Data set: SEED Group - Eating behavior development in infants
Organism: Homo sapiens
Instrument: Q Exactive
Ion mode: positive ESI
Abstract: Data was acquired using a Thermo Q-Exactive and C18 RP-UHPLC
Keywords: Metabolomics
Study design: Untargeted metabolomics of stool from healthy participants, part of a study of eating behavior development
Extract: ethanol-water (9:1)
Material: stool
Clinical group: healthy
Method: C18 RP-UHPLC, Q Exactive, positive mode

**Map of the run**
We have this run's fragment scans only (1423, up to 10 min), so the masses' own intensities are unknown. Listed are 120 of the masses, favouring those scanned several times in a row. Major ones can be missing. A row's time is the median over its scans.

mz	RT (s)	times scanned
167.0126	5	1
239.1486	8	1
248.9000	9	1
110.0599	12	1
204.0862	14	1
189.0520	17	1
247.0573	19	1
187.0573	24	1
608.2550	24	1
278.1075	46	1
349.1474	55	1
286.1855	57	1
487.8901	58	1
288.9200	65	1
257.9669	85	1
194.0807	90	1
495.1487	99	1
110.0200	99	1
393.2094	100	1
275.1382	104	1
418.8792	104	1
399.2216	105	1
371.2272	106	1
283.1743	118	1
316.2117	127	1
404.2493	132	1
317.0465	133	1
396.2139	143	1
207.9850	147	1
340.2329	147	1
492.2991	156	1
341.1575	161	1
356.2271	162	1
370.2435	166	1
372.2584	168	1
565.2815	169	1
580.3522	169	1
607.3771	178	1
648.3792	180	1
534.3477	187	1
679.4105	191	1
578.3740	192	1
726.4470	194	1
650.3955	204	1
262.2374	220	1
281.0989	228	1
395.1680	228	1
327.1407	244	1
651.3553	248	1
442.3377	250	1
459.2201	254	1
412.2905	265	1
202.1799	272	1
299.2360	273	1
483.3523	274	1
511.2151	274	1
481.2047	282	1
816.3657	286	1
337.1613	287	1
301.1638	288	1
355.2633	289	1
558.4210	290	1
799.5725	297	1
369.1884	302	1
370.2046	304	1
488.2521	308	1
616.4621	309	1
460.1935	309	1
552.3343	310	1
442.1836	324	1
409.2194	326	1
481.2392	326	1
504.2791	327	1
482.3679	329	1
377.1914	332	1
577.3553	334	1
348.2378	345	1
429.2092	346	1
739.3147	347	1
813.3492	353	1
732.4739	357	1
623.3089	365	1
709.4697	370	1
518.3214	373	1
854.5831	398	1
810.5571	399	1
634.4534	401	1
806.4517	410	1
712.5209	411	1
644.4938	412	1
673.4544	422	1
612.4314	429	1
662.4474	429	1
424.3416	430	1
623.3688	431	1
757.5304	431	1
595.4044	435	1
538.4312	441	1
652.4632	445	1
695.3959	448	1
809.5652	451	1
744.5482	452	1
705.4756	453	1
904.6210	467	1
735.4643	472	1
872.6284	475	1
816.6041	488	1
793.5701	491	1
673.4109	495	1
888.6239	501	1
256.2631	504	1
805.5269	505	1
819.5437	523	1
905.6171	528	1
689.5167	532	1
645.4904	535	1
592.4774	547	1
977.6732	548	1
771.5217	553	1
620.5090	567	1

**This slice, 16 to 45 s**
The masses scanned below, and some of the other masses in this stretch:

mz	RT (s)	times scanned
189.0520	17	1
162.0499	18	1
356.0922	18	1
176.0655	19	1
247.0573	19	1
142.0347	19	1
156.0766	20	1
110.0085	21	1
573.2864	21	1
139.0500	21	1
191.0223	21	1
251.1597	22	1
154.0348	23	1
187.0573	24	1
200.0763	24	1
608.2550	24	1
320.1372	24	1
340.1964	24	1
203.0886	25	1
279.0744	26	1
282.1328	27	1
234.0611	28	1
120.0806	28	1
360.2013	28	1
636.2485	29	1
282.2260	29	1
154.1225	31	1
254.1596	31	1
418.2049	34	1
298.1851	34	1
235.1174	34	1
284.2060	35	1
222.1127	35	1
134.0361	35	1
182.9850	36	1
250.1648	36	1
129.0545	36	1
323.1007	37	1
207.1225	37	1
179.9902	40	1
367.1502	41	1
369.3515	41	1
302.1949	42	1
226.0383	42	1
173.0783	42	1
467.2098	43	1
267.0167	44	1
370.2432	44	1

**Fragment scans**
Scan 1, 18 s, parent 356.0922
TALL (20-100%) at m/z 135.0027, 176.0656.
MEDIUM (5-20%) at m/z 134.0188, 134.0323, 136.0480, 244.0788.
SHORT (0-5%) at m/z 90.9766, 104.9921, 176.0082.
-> Formula candidates: C12H23NO7PS+, score 0.11.

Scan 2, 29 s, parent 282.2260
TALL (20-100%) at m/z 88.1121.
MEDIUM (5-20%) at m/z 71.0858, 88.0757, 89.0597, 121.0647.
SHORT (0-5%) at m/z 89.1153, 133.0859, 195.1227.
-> Fragments with one fitting formula: 88.1121 C5H14N+, 71.0858 C5H11+.

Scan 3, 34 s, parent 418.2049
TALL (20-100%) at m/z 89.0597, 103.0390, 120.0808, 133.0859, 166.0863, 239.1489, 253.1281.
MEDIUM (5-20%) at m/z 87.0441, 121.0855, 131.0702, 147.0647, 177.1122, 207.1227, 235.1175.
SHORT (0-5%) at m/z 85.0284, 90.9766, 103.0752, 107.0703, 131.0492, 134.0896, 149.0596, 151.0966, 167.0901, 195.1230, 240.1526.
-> Fragments with one fitting formula: 131.0702 C6H11O3+, 120.0808 C8H10N+, 103.0390 C4H7O3+, 89.0597 C4H9O2+, 87.0441 C4H7O2+. Possible markers: 120.0808 (phenylalanine immonium), 89.0597 (polyethylene glycol unit).

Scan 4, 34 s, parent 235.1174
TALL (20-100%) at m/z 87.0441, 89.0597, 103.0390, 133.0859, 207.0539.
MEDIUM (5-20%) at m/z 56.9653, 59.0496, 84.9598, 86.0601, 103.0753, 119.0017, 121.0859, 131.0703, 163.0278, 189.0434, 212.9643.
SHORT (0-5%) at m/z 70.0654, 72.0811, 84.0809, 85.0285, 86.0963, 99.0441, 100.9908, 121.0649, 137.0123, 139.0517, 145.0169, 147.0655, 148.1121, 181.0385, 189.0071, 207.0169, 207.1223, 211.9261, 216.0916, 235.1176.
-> Losses from the precursor: C6H10O4 to 89.0597. Best ion formula, uncertain: C10H19O6+.
Structure candidates, most likely first:
  O=C1COCCOCCOCCOCCO1 as [M+H]+ (in silico), p=0.11
  O=C(CO)OCCOCCOCCOCCO as [M+H-H2O]+, p=0.03
  not listed, p=0.86

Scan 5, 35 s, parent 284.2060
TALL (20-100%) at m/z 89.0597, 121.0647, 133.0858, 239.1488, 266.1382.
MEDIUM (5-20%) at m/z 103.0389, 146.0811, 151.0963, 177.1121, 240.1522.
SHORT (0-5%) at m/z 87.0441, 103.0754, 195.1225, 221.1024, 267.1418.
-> Losses from the precursor: C2H7N to 239.1488. [M+NH4]+ of C12H26O6; best candidate, uncertain: 3,6,9,12,15-Pentaoxaheptadecan-1-ol, CCOCCOCCOCCOCCOCCO. Likely class: Organooxygen compounds.
Structure candidates for C12H26O6 [M+NH4]+, most likely first:
  3,6,9,12,15-Pentaoxaheptadecan-1-ol, CCOCCOCCOCCOCCOCCO, p=0.52
  not listed, p=0.48

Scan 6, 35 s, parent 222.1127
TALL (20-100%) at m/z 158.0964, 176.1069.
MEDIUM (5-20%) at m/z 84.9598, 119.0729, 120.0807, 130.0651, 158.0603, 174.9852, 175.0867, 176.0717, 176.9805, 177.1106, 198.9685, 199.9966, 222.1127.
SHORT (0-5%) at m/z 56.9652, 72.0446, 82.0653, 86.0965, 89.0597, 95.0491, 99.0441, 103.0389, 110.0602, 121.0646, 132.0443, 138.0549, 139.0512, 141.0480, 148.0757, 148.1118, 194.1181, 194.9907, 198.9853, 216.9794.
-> Losses from the precursor: CH2O2 to 176.1069, CH2O2 + H2O to 158.0964. C12H16NO3+; most likely C12H15NO3 as [M+H]+. No structure assigned.

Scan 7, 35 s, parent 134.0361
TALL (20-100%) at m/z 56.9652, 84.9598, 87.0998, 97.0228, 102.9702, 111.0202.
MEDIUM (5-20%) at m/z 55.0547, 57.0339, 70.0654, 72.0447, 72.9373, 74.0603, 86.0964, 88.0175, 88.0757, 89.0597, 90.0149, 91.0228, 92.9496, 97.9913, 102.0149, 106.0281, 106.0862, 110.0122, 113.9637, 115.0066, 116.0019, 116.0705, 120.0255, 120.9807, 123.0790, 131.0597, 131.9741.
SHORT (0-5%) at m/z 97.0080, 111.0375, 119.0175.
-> Likely calcium adduct ion: CaC2H10N2O2+.

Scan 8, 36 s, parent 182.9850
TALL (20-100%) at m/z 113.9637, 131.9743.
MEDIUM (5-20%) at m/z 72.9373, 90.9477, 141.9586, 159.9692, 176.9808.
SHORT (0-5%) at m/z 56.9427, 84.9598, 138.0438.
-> Reads as inorganic or metal-containing ion.

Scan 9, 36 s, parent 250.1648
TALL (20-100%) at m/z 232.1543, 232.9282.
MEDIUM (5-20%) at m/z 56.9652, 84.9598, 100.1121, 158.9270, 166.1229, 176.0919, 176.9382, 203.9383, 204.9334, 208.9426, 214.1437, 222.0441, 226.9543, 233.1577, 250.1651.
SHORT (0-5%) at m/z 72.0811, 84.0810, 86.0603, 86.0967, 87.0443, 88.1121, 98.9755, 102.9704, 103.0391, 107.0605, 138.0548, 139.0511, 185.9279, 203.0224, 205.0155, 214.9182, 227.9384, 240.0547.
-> Losses from the precursor: H2O to 232.1543. C11H24NO5+; most likely C11H23NO5 as [M+H]+. No structure assigned.
Structure candidates for C11H23NO5 [M+H]+, most likely first:
  1-butyl-2,6-bis(hydroxymethyl)piperidine-3,4,5-triol, CCCCN1C(CO)C(O)C(O)C(O)C1CO, p=0.14
  not listed, p=0.86

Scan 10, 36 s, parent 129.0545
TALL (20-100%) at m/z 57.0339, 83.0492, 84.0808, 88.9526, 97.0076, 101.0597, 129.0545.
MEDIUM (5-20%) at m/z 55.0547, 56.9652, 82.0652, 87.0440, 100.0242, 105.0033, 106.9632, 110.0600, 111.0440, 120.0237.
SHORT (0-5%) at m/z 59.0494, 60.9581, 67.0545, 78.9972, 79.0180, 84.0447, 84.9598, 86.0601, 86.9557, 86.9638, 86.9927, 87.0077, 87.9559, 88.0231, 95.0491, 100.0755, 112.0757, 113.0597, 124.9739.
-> Losses from the precursor: H2O to 111.0440, CO to 101.0597, CH2O2 to 83.0492, C2H2O3 to 55.0547. Fragments with one fitting formula: 111.0440 C6H7O2+, 101.0597 C5H9O2+, 83.0492 C5H7O+, 57.0339 C3H5O+, 55.0547 C4H7+.

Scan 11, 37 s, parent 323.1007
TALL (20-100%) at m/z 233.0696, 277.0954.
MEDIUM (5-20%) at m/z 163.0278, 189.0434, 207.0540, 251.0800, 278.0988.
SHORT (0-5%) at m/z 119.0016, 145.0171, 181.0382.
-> Reads as metal adduct ion.

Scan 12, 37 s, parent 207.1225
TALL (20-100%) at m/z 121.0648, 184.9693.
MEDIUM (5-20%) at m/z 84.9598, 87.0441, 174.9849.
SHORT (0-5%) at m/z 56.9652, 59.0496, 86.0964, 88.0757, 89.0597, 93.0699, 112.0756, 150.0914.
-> Best ion formula, uncertain: C9H19O5+.

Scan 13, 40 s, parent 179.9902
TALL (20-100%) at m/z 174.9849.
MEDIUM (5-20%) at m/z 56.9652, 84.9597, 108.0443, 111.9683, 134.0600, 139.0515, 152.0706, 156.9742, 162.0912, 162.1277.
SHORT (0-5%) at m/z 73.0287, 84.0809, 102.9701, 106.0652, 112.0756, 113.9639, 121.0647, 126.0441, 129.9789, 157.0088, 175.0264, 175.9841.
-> Reads as inorganic or metal-containing ion. A better scan would help confirm this.

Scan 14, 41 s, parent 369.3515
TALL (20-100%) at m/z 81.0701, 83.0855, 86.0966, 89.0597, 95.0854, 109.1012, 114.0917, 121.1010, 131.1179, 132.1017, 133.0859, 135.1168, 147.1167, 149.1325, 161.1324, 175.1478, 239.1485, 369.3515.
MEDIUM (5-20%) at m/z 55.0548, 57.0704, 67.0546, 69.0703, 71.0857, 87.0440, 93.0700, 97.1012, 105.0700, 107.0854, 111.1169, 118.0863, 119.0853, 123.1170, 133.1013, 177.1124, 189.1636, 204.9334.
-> Fragments with one fitting formula: 161.1324 C12H17+, 147.1167 C11H15+, 131.1179 C6H15N2O+, 95.0854 C7H11+, 89.0597 C4H9O2+. Possible markers: 89.0597 (polyethylene glycol unit).

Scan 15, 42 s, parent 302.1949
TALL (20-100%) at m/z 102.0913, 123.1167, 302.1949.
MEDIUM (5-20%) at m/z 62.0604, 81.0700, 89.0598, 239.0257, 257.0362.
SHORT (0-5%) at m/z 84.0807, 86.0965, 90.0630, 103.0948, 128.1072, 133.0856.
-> [M+H]+ of C15H27NO5; best candidate, uncertain: CC1(C)CC(OC(=O)CCC(=O)O)CC(C)(C)N1CCO.
Structure candidates for C15H27NO5 [M+H]+, most likely first:
  CC1(C)CC(OC(=O)CCC(=O)O)CC(C)(C)N1CCO, p=0.63
  CC1(C)CC(O)CC(C)(C)N1CCOC(=O)CCC(=O)O, p=0.05
  CCON1C(C)(C)CC(OC(=O)CCC(=O)O)CC1(C)C, p=0.04
  CC(O)N1C(C)(C)CC(OC(=O)CCC(=O)O)CC1(C)C, p=0.03
  not listed, p=0.25

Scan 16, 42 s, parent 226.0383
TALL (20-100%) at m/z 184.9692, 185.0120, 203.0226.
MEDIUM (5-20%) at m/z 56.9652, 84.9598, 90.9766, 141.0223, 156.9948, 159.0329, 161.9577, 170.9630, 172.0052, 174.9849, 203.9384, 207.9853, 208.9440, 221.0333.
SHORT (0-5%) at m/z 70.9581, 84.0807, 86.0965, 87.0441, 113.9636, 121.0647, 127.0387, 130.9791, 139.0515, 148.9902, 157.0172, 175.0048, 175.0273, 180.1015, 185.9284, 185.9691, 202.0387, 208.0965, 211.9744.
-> Reads as metal adduct ion.

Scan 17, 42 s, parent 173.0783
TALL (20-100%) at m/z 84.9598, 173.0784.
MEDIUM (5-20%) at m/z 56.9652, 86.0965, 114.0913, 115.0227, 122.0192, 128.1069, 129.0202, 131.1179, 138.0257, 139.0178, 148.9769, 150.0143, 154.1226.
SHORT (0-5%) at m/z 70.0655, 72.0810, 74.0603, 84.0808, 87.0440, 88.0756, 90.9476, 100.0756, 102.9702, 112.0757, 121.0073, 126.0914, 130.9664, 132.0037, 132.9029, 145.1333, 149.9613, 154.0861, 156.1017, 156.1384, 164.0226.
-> Fragments with one fitting formula: 100.0756 C5H10NO+, 70.0655 C4H8N+.

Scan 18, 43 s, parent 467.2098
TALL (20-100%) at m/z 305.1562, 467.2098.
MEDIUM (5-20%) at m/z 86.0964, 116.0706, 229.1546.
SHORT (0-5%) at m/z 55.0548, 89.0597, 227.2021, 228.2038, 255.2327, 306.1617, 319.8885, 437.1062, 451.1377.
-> Losses from the precursor: C6H10O5 to 305.1562. Fragments with one fitting formula: 116.0706 C5H10NO2+, 86.0964 C5H12N+. Possible markers: 86.0964 (leucine or isoleucine immonium).

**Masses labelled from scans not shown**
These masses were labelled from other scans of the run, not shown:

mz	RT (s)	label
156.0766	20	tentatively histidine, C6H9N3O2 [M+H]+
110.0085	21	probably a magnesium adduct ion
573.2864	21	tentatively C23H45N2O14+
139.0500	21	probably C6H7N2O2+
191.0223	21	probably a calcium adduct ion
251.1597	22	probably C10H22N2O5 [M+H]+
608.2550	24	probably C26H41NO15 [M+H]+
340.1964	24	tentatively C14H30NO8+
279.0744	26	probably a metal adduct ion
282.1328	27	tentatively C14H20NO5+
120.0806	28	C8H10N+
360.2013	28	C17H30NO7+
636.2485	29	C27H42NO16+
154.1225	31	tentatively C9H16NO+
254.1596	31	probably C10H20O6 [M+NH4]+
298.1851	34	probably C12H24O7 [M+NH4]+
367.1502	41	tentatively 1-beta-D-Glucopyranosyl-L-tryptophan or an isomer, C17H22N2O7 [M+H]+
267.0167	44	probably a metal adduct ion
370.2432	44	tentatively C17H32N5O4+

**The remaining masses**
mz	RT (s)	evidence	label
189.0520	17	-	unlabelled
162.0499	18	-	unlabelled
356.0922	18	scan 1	unlabelled
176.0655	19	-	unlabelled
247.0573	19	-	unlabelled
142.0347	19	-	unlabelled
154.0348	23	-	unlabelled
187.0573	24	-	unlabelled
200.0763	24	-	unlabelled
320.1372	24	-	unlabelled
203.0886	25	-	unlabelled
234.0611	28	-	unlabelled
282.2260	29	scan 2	unlabelled
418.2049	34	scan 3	unlabelled
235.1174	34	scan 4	tentatively C10H19O6+
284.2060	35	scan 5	tentatively 3,6,9,12,15-Pentaoxaheptadecan-1-ol, C12H26O6 [M+NH4]+, usually a lab contaminant
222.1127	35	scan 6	probably C12H15NO3 [M+H]+
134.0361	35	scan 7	probably a calcium adduct ion
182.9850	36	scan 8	probably an inorganic or metal-containing ion
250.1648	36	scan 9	probably C11H23NO5 [M+H]+
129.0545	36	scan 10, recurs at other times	unlabelled (perhaps background, or a peak's tail)
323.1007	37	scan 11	probably a metal adduct ion
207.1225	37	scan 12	tentatively C9H19O5+
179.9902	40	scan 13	probably an inorganic or metal-containing ion
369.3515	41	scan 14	unlabelled
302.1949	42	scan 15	tentatively CC1(C)CC(OC(=O)CCC(=O)O)CC(C)(C)N1CCO, C15H27NO5 [M+H]+, usually a lab contaminant
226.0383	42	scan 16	probably a metal adduct ion
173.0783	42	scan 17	unlabelled
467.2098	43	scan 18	unlabelled